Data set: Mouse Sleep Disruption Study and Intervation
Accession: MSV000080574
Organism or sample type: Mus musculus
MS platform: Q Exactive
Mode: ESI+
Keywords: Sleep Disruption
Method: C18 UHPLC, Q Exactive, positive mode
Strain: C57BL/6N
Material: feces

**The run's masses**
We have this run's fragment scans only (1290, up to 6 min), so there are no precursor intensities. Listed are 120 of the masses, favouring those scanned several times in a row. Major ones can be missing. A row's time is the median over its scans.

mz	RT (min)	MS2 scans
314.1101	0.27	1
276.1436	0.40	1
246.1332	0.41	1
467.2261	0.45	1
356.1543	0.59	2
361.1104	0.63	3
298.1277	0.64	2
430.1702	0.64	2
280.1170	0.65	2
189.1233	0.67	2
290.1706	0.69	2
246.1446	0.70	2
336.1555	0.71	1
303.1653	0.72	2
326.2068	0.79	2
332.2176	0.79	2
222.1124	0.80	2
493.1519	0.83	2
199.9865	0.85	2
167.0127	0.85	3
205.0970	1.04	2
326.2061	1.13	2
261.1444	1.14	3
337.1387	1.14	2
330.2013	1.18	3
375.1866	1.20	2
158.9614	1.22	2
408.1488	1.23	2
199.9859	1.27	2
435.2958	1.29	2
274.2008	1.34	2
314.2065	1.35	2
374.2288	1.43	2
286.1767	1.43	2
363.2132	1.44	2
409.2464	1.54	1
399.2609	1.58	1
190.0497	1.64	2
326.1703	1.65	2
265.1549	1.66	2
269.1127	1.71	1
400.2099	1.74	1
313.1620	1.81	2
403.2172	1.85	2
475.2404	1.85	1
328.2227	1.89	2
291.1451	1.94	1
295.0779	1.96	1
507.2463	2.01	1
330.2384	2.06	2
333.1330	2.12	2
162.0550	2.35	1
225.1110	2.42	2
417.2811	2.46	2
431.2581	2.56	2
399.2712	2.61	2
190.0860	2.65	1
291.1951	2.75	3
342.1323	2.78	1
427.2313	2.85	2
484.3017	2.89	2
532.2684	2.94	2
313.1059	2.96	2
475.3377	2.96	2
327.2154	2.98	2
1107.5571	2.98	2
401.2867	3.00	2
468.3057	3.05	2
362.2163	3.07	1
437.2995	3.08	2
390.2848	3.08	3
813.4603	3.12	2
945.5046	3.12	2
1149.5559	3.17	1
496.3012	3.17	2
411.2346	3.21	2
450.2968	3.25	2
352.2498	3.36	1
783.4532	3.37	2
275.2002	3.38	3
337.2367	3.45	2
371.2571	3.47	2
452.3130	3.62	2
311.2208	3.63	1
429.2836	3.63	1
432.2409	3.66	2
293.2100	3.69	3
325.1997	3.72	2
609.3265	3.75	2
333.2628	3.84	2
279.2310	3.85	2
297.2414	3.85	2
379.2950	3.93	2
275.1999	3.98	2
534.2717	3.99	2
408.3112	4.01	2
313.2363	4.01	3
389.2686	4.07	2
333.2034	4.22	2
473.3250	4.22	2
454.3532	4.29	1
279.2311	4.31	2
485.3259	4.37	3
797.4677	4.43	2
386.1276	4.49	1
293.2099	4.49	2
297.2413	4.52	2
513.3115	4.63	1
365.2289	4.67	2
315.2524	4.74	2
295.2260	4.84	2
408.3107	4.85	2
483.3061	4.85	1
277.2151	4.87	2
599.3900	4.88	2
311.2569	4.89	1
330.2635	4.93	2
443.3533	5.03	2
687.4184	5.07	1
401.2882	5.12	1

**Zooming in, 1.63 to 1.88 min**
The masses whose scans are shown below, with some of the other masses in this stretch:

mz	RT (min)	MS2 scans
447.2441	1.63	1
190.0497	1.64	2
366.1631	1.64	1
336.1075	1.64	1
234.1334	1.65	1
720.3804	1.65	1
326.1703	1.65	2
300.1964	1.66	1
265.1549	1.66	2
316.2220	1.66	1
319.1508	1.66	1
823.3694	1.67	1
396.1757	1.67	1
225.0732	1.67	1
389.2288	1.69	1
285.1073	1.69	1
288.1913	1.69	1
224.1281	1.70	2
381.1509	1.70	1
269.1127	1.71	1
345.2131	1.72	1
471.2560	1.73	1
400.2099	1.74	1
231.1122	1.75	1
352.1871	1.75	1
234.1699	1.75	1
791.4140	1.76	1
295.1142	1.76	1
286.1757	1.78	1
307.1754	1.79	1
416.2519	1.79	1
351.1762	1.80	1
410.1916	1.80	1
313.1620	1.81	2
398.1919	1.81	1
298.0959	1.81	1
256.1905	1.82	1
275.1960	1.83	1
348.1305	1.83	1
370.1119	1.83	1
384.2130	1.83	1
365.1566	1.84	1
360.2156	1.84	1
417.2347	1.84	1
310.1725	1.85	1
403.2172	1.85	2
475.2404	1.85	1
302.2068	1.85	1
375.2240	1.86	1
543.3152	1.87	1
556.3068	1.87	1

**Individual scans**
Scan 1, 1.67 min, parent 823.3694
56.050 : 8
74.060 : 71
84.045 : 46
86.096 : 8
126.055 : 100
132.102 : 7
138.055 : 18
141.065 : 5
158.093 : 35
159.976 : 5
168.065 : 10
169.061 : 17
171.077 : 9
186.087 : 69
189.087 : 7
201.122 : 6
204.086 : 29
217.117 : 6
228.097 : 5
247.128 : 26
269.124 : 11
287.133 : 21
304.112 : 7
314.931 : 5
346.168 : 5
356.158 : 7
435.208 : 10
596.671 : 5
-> Small ions: 86.096 C5H12N+, 84.045 C4H6NO+, 74.060 C3H8NO+, 56.050 C3H6N+. Commonly read as 84.045 (glutamate or glutamine fragment), though other structures fit. Formula: undetermined. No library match.

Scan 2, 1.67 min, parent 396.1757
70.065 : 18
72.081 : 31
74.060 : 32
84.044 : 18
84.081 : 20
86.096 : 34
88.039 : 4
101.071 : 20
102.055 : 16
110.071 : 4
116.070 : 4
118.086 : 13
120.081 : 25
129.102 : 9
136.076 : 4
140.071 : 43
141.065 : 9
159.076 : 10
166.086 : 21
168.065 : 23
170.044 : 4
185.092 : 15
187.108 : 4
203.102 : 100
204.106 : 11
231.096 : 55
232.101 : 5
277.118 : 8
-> [M+H]+ of C18H25N3O7; a weak lead is Thr-Glu-Phe, CC(O)C(N)C(=O)NC(CCC(=O)O)C(=O)NC(Cc1ccccc1)C(=O)O or something close to it. Class: Carboxylic acids and derivatives.
Assigned peaks: 70.065 C4H8N+; 72.081 C4H10N+; 74.060 C3H8NO+; 84.044 C4H6NO+; 84.081 C5H10N+; 86.096 C5H12N+; 101.071 C4H9N2O+; 102.055 C4H8NO2+; 110.071 C5H8N3+; 116.070 C5H10NO2+; 118.086 C5H12NO2+; 120.081 C8H10N+; 129.102 C6H13N2O+; 140.071 C7H10NO2+; 141.065 C6H9N2O2+; 159.076 C6H11N2O3+; 166.086 C9H12NO2+; 168.065 C8H10NO3+; 185.092 C8H13N2O3+; 187.108 C8H15N2O3+; 203.102 C8H15N2O4+; 231.096 C9H15N2O5+; 277.118 C14H17N2O4+

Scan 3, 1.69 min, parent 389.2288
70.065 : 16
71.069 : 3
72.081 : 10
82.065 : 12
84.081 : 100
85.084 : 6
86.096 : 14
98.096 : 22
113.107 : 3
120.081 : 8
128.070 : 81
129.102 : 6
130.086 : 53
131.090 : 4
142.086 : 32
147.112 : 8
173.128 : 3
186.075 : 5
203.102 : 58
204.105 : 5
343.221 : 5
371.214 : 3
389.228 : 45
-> Likely formula C18H32N2O7 ([M+H]+, ion C18H33N2O7+). Class: Carboxylic acids and derivatives.
Assigned peaks: 70.065 C4H8N+; 72.081 C4H10N+; 82.065 C5H8N+; 84.081 C5H10N+; 86.096 C5H12N+; 98.096 C6H12N+; 120.081 C8H10N+; 128.070 C6H10NO2+; 129.102 C6H13N2O+; 130.086 C6H12NO2+; 142.086 C7H12NO2+; 147.112 C6H15N2O2+; 186.075 C8H12NO4+; 203.102 C8H15N2O4+; 343.221 C17H31N2O5+; 389.228 C18H33N2O7+ (precursor)

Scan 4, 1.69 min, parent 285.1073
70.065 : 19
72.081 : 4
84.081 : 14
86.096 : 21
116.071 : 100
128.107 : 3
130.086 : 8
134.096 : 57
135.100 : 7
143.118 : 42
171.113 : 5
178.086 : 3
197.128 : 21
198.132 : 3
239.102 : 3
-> Level 4: C12H16N2O6 | [M+H]+.
Assigned peaks: 70.065 C4H8N+; 84.081 C5H10N+; 86.096 C5H12N+; 116.071 C5H10NO2+; 130.086 C6H12NO2+; 134.096 C9H12N+; 171.113 C8H15N2O2+; 197.128 C10H17N2O2+

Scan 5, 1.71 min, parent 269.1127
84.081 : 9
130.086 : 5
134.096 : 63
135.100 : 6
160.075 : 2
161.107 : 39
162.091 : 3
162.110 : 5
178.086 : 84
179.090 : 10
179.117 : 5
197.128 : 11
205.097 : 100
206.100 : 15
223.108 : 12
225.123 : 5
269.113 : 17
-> Likely formula C12H16N2O5 ([M+H]+, ion C12H17N2O5+).
Assigned peaks: 84.081 C5H10N+; 130.086 C6H12NO2+; 134.096 C9H12N+; 161.107 C10H13N2+; 178.086 C10H12NO2+; 179.117 C10H15N2O+; 197.128 C10H17N2O2+; 205.097 C11H13N2O2+; 223.108 C11H15N2O3+; 225.123 C11H17N2O3+; 269.113 C12H17N2O5+ (precursor)
Chance of each structure for C12H16N2O5 [M+H]+: 0.18 NC(CCCCn1c(C=O)ccc1C(=O)O)C(=O)O (in silico); 0.82 not listed

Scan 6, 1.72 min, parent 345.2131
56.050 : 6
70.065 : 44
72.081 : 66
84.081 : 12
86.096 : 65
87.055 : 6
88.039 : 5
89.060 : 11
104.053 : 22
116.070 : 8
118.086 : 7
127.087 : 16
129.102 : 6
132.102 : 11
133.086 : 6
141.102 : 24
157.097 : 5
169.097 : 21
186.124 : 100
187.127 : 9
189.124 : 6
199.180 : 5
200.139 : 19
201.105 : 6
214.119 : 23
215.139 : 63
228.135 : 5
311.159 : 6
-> Likely formula C15H28N4O5 ([M+H]+, ion C15H29N4O5+).
Assigned peaks: 56.050 C3H6N+; 70.065 C4H8N+; 72.081 C4H10N+; 84.081 C5H10N+; 86.096 C5H12N+; 87.055 C3H7N2O+; 88.039 C3H6NO2+; 89.060 C4H9O2+; 116.070 C5H10NO2+; 118.086 C5H12NO2+; 127.087 C6H11N2O+; 129.102 C6H13N2O+; 132.102 C6H14NO2+; 133.086 C6H13O3+; 141.102 C7H13N2O+; 157.097 C7H13N2O2+; 169.097 C8H13N2O2+; 186.124 C8H16N3O2+; 189.124 C8H17N2O3+; 199.180 C11H23N2O+; 200.139 C9H18N3O2+; 214.119 C9H16N3O3+; 215.139 C10H19N2O3+; 228.135 C10H18N3O3+

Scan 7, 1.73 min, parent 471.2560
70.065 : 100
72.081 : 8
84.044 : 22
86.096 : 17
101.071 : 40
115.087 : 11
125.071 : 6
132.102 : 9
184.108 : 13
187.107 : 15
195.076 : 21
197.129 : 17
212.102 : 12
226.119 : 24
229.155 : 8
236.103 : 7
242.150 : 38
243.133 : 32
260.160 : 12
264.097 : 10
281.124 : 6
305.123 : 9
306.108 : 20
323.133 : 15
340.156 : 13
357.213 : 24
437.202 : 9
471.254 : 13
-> Likely formula C20H34N6O7 ([M+H]+, ion C20H35N6O7+).
Assigned peaks: 70.065 C4H8N+; 72.081 C4H10N+; 84.044 C4H6NO+; 86.096 C5H12N+; 101.071 C4H9N2O+; 115.087 C5H11N2O+; 125.071 C6H9N2O+; 132.102 C6H14NO2+; 184.108 C8H14N3O2+; 187.107 C8H15N2O3+; 195.076 C9H11N2O3+; 197.129 C10H17N2O2+; 212.102 C9H14N3O3+; 226.119 C10H16N3O3+; 229.155 C11H21N2O3+; 236.103 C11H14N3O3+; 242.150 C11H20N3O3+; 243.133 C11H19N2O4+; 260.160 C11H22N3O4+; 264.097 C12H14N3O4+; 281.124 C12H17N4O4+; 306.108 C16H18O6+•; 323.133 C14H19N4O5+; 357.213 C16H29N4O5+; 471.254 C20H35N6O7+ (precursor)
Chance of each structure for C20H34N6O7 [M+H]+: 0.09 CC(C)CC(NC(=O)C(CCC(N)=O)NC(=O)C1CCCN1C(=O)C(N)CC(N)=O)C(=O)O (in silico); 0.04 CCC(C)C(NC(=O)C(CCC(N)=O)NC(=O)C1CCCN1C(=O)C(N)CC(N)=O)C(=O)O (in silico); 0.87 not listed

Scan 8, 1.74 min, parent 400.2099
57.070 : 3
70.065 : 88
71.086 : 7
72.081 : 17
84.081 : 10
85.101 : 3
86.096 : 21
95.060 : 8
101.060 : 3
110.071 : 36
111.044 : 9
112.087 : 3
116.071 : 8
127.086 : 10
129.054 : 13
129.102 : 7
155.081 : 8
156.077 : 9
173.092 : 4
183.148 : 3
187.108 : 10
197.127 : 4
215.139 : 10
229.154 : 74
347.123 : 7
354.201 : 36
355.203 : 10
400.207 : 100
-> Likely formula C18H29N3O7 ([M+H]+, ion C18H30N3O7+).
Assigned peaks: 70.065 C4H8N+; 71.086 C5H11+; 72.081 C4H10N+; 84.081 C5H10N+; 86.096 C5H12N+; 95.060 C5H7N2+; 110.071 C5H8N3+; 111.044 C6H7O2+; 116.071 C5H10NO2+; 127.086 C6H11N2O+; 129.054 C6H9O3+; 129.102 C6H13N2O+; 155.081 C7H11N2O2+; 156.077 C6H10N3O2+; 173.092 C7H13N2O3+; 187.108 C8H15N2O3+; 197.127 C10H17N2O2+; 215.139 C10H19N2O3+; 229.154 C11H21N2O3+; 354.201 C17H28N3O5+; 400.207 C18H30N3O7+ (precursor)

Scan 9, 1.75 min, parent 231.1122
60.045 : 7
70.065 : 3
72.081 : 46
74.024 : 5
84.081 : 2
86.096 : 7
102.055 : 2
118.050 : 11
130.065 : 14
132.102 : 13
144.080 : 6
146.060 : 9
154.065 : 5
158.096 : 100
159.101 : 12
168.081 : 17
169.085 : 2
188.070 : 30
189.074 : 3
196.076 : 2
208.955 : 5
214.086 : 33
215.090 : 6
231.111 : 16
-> Level 3: C13H14N2O2 | [M+H]+ | Tetrahydroharman-3-carboxylic acid or isomer | CC1NC(C(=O)O)Cc2c1[nH]c1ccccc21.
Assigned peaks: 74.024 C2H4NO2+; 102.055 C4H8NO2+; 130.065 C9H8N+; 144.080 C10H10N+; 146.060 C9H8NO+; 154.065 C11H8N+; 158.096 C11H12N+; 168.081 C12H10N+; 188.070 C11H10NO2+; 196.076 C13H10NO+; 214.086 C13H12NO2+; 231.111 C13H15N2O2+ (precursor)

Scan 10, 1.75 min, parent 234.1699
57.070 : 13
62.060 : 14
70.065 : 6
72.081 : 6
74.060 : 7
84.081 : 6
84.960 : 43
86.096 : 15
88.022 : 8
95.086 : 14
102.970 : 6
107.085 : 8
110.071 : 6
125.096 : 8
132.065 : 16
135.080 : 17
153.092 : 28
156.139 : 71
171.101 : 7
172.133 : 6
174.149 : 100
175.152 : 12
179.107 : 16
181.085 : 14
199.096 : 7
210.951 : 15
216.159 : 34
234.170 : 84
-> Likely formula C11H23NO4 ([M+H]+, ion C11H24NO4+).
Assigned peaks: 57.070 C4H9+; 62.060 C2H8NO+; 70.065 C4H8N+; 72.081 C4H10N+; 74.060 C3H8NO+; 84.081 C5H10N+; 86.096 C5H12N+; 95.086 C7H11+; 107.085 C8H11+; 125.096 C8H13O+; 132.065 C5H10NO3+; 135.080 C9H11O+; 153.092 C9H13O2+; 156.139 C9H18NO+; 171.101 C9H15O3+; 172.133 C9H18NO2+; 174.149 C9H20NO2+; 216.159 C11H22NO3+; 234.170 C11H24NO4+ (precursor)
Chance of each structure for C11H23NO4 [M+H]+: 0.11 CCCCCC(O)C(CC(=O)O)NCCO (in silico); 0.89 not listed

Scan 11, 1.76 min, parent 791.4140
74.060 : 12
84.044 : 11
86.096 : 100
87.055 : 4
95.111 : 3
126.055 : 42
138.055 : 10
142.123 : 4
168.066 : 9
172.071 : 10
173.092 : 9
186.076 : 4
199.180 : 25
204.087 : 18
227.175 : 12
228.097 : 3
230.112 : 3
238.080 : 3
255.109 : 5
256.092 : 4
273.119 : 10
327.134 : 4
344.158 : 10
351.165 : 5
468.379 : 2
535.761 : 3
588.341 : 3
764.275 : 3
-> The ion is C33H59N8O14+.
Assigned peaks: 74.060 C3H8NO+; 84.044 C4H6NO+; 86.096 C5H12N+; 126.055 C6H8NO2+; 138.055 C7H8NO2+; 142.123 C8H16NO+; 168.066 C8H10NO3+; 172.071 C6H10N3O3+; 173.092 C7H13N2O3+; 199.180 C11H23N2O+; 227.175 C12H23N2O2+; 256.092 C10H14N3O5+

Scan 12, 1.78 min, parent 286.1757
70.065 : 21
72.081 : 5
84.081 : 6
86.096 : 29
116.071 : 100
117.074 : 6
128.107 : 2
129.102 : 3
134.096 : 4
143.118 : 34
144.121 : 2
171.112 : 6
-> Level 3: related to the [M+H]+ ion of Valylproline, CC(C)C(N)C(=O)N1CCCC1C(=O)O, with +C3H5NO (+71.0371 Da). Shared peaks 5, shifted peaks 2. So [M+H]+ of C13H23N3O4. Treat the relationship as a lead only.
Assigned peaks: 70.065 C4H8N+; 72.081 C4H10N+; 84.081 C5H10N+; 86.096 C5H12N+; 116.071 C5H10NO2+; 129.102 C6H13N2O+; 143.118 C7H15N2O+

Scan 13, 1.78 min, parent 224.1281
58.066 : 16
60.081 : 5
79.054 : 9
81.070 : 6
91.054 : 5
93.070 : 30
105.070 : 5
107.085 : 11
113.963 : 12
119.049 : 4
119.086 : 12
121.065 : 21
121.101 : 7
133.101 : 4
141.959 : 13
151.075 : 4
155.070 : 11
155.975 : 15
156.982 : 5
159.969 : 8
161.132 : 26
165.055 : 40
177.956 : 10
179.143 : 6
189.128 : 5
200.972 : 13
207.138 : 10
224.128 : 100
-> The ion is C12H18NO3+.
Assigned peaks: 58.066 C3H8N+; 60.081 C3H10N+; 79.054 C6H7+; 81.070 C6H9+; 91.054 C7H7+; 93.070 C7H9+; 105.070 C8H9+; 107.085 C8H11+; 119.049 C8H7O+; 119.086 C9H11+; 121.065 C8H9O+; 121.101 C9H13+; 133.101 C10H13+; 151.075 C9H11O2+; 155.070 C8H11O3+; 165.055 C9H9O3+; 224.128 C12H18NO3+ (precursor)

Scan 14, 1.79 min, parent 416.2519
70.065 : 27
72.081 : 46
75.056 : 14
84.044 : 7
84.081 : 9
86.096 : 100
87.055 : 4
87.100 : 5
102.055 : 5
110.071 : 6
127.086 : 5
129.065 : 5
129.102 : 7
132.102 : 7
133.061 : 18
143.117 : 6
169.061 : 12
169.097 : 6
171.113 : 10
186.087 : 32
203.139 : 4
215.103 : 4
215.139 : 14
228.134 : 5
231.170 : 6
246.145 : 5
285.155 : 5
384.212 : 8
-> Likely formula C18H33N5O6 ([M+H]+, ion C18H34N5O6+).
Assigned peaks: 70.065 C4H8N+; 72.081 C4H10N+; 75.056 C2H7N2O+; 84.044 C4H6NO+; 84.081 C5H10N+; 86.096 C5H12N+; 102.055 C4H8NO2+; 110.071 C5H8N3+; 127.086 C6H11N2O+; 129.065 C5H9N2O2+; 129.102 C6H13N2O+; 132.102 C6H14NO2+; 133.061 C4H9N2O3+; 143.117 C7H15N2O+; 169.061 C7H9N2O3+; 169.097 C8H13N2O2+; 171.113 C8H15N2O2+; 186.087 C7H12N3O3+; 215.139 C10H19N2O3+; 228.134 C10H18N3O3+; 231.170 C11H23N2O3+; 246.145 C10H20N3O4+; 285.155 C12H21N4O4+

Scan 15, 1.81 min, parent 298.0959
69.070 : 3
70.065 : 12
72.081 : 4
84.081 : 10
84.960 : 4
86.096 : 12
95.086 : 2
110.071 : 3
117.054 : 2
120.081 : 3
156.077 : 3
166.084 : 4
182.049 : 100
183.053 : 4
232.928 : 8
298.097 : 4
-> Likely formula C11H15N5O3S ([M+H]+, ion C11H16N5O3S+).
Assigned peaks: 70.065 C4H8N+; 84.081 C5H10N+; 86.096 C5H12N+; 182.049 C6H8N5S+; 298.097 C11H16N5O3S+ (precursor)

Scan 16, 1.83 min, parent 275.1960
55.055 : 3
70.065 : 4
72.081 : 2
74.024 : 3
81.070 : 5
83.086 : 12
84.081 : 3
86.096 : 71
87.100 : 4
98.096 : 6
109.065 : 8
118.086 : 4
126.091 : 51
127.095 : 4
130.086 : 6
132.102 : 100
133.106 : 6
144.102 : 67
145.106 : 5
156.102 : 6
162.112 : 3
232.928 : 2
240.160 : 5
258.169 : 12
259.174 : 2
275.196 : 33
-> Likely formula C13H26N2O4 ([M+H]+, ion C13H27N2O4+).
Assigned peaks: 81.070 C6H9+; 83.086 C6H11+; 86.096 C5H12N+; 98.096 C6H12N+; 109.065 C7H9O+; 118.086 C5H12NO2+; 126.091 C7H12NO+; 130.086 C6H12NO2+; 132.102 C6H14NO2+; 144.102 C7H14NO2+; 156.102 C8H14NO2+; 240.160 C13H22NO3+; 258.169 C13H24NO4+; 275.196 C13H27N2O4+ (precursor)

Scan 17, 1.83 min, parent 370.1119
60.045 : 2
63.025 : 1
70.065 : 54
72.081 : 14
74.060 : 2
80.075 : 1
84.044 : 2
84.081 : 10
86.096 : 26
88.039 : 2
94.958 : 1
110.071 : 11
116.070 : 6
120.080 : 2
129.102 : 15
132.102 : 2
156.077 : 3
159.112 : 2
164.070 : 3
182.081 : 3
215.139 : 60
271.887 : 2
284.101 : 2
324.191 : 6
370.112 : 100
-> Small ions: 116.070 C5H10NO2+, 86.096 C5H12N+, 84.081 C5H10N+, 72.081 C4H10N+, 70.065 C4H8N+. Commonly read as 86.096 (leucine or isoleucine immonium), 84.081 (lysine or pipecolate immonium), 70.065 (proline immonium), though other structures fit. Formula: undetermined. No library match.

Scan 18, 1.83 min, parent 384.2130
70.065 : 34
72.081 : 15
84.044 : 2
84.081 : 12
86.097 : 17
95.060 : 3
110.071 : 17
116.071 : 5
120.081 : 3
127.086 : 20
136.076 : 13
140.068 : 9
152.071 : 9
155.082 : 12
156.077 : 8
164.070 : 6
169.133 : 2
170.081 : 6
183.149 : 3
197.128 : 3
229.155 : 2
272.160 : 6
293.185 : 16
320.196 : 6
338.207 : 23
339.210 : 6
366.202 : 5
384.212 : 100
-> Likely formula C18H29N3O6 ([M+H]+, ion C18H30N3O6+).
Assigned peaks: 70.065 C4H8N+; 72.081 C4H10N+; 84.044 C4H6NO+; 84.081 C5H10N+; 86.097 C5H12N+; 95.060 C5H7N2+; 110.071 C5H8N3+; 116.071 C5H10NO2+; 120.081 C8H10N+; 127.086 C6H11N2O+; 136.076 C8H10NO+; 152.071 C8H10NO2+; 155.082 C7H11N2O2+; 156.077 C6H10N3O2+; 164.070 C9H10NO2+; 169.133 C9H17N2O+; 170.081 C8H12NO3+; 183.149 C10H19N2O+; 197.128 C10H17N2O2+; 229.155 C11H21N2O3+; 272.160 C12H22N3O4+; 293.185 C16H25N2O3+; 320.196 C17H26N3O3+; 338.207 C17H28N3O4+; 366.202 C18H28N3O5+; 384.212 C18H30N3O6+ (precursor)
Chance of each structure for C18H29N3O6 [M+H]+: 0.19 CCCNC(=O)C1OC1C(=O)NC(C(=O)N1CCCC1C(=O)O)C(C)CC; 0.81 not listed

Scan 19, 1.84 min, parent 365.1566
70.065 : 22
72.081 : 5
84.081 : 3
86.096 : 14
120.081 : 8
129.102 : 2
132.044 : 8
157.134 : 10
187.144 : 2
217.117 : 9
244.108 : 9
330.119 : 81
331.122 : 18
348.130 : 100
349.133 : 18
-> Tentative composition C15H21N6O5+. A better scan would help confirm this.
Assigned peaks: 70.065 C4H8N+; 72.081 C4H10N+; 86.096 C5H12N+; 120.081 C8H10N+; 132.044 C8H6NO+; 157.134 C8H17N2O+; 217.117 C9H17N2O4+; 244.108 C13H14N3O2+; 330.119 C15H16N5O4+; 348.130 C15H18N5O5+

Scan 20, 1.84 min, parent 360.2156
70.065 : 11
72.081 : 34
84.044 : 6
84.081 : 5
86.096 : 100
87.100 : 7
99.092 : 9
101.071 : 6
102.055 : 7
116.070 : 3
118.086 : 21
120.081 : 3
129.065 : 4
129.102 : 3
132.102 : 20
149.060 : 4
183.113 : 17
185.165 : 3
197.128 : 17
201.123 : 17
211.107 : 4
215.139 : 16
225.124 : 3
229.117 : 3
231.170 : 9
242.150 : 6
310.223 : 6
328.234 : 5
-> [M+H]+ of C16H29N3O6; a weak lead is Glu-Val-Ile, CCC(C)C(NC(=O)C(NC(=O)C(N)CCC(=O)O)C(C)C)C(=O)O or something close to it.
Assigned peaks: 70.065 C4H8N+; 72.081 C4H10N+; 84.044 C4H6NO+; 84.081 C5H10N+; 86.096 C5H12N+; 99.092 C5H11N2+; 101.071 C4H9N2O+; 102.055 C4H8NO2+; 118.086 C5H12NO2+; 132.102 C6H14NO2+; 149.060 C9H9O2+; 183.113 C9H15N2O2+; 197.128 C10H17N2O2+; 201.123 C9H17N2O3+; 211.107 C10H15N2O3+; 215.139 C10H19N2O3+; 231.170 C11H23N2O3+; 242.150 C11H20N3O3+
Chance of each structure for C16H29N3O6 [M+H]+: 0.25 Glu-Val-Ile, CCC(C)C(NC(=O)C(NC(=O)C(N)CCC(=O)O)C(C)C)C(=O)O; 0.13 Glu-Val-Leu, CC(C)CC(NC(=O)C(NC(=O)C(N)CCC(=O)O)C(C)C)C(=O)O; 0.62 not listed

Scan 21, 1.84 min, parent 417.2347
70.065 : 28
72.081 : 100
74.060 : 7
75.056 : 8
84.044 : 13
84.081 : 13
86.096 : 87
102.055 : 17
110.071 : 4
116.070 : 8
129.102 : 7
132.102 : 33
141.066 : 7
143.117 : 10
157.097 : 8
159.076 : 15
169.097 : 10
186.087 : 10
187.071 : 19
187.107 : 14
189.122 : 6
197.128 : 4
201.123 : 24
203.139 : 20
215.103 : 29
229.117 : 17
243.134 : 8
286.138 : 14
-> Likely formula C18H32N4O7 ([M+H]+, ion C18H33N4O7+).
Assigned peaks: 70.065 C4H8N+; 72.081 C4H10N+; 74.060 C3H8NO+; 75.056 C2H7N2O+; 84.044 C4H6NO+; 84.081 C5H10N+; 86.096 C5H12N+; 102.055 C4H8NO2+; 110.071 C5H8N3+; 116.070 C5H10NO2+; 129.102 C6H13N2O+; 132.102 C6H14NO2+; 141.066 C6H9N2O2+; 143.117 C7H15N2O+; 157.097 C7H13N2O2+; 159.076 C6H11N2O3+; 169.097 C8H13N2O2+; 186.087 C7H12N3O3+; 187.071 C7H11N2O4+; 187.107 C8H15N2O3+; 189.122 C8H17N2O3+; 197.128 C10H17N2O2+; 201.123 C9H17N2O3+; 203.139 C9H19N2O3+; 215.103 C9H15N2O4+; 229.117 C10H17N2O4+; 243.134 C11H19N2O4+; 286.138 C12H20N3O5+

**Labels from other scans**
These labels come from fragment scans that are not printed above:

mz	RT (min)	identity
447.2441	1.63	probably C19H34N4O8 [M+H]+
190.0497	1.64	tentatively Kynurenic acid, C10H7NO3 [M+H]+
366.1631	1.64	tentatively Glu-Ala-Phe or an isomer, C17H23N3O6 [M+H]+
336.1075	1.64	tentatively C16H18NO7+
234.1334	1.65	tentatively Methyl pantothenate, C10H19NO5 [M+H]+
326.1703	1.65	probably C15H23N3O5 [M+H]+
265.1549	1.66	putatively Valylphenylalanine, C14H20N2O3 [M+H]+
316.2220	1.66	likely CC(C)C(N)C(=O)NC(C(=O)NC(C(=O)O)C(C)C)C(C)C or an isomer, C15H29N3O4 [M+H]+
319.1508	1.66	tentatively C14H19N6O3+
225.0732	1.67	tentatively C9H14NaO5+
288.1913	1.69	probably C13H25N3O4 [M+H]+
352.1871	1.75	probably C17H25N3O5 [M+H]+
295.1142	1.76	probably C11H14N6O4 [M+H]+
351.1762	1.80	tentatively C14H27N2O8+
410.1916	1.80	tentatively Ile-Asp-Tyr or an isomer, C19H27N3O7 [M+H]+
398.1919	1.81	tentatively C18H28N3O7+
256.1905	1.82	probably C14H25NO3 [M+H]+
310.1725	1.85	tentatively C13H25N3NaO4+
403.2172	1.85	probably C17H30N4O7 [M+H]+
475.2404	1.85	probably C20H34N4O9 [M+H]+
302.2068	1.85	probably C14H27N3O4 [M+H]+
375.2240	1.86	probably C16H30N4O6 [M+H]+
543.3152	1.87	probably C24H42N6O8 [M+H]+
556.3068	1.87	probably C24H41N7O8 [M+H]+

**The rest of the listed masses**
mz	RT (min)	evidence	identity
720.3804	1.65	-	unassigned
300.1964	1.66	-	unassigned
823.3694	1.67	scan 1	unassigned
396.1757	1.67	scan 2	tentatively Thr-Glu-Phe or an isomer, C18H25N3O7 [M+H]+
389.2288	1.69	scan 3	probably C18H32N2O7 [M+H]+
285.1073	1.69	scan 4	probably C12H16N2O6 [M+H]+
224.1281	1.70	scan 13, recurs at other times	C12H18NO3+ (perhaps background, or a peak's tail)
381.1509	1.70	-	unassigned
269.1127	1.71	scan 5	probably C12H16N2O5 [M+H]+
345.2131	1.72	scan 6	probably C15H28N4O5 [M+H]+
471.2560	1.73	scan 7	probably C20H34N6O7 [M+H]+
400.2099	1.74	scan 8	probably C18H29N3O7 [M+H]+
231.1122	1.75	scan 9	tentatively Tetrahydroharman-3-carboxylic acid or an isomer, C13H14N2O2 [M+H]+
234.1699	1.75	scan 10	probably C11H23NO4 [M+H]+
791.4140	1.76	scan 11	C33H59N8O14+
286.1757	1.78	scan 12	probably C13H23N3O4 [M+H]+
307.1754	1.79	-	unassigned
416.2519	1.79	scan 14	probably C18H33N5O6 [M+H]+
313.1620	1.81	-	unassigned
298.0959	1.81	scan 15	probably C11H15N5O3S [M+H]+
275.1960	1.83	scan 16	probably C13H26N2O4 [M+H]+
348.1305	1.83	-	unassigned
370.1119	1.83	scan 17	unassigned
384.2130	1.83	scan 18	probably C18H29N3O6 [M+H]+
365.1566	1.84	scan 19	tentatively C15H21N6O5+
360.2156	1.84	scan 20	tentatively Glu-Val-Ile or an isomer, C16H29N3O6 [M+H]+
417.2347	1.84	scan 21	probably C18H32N4O7 [M+H]+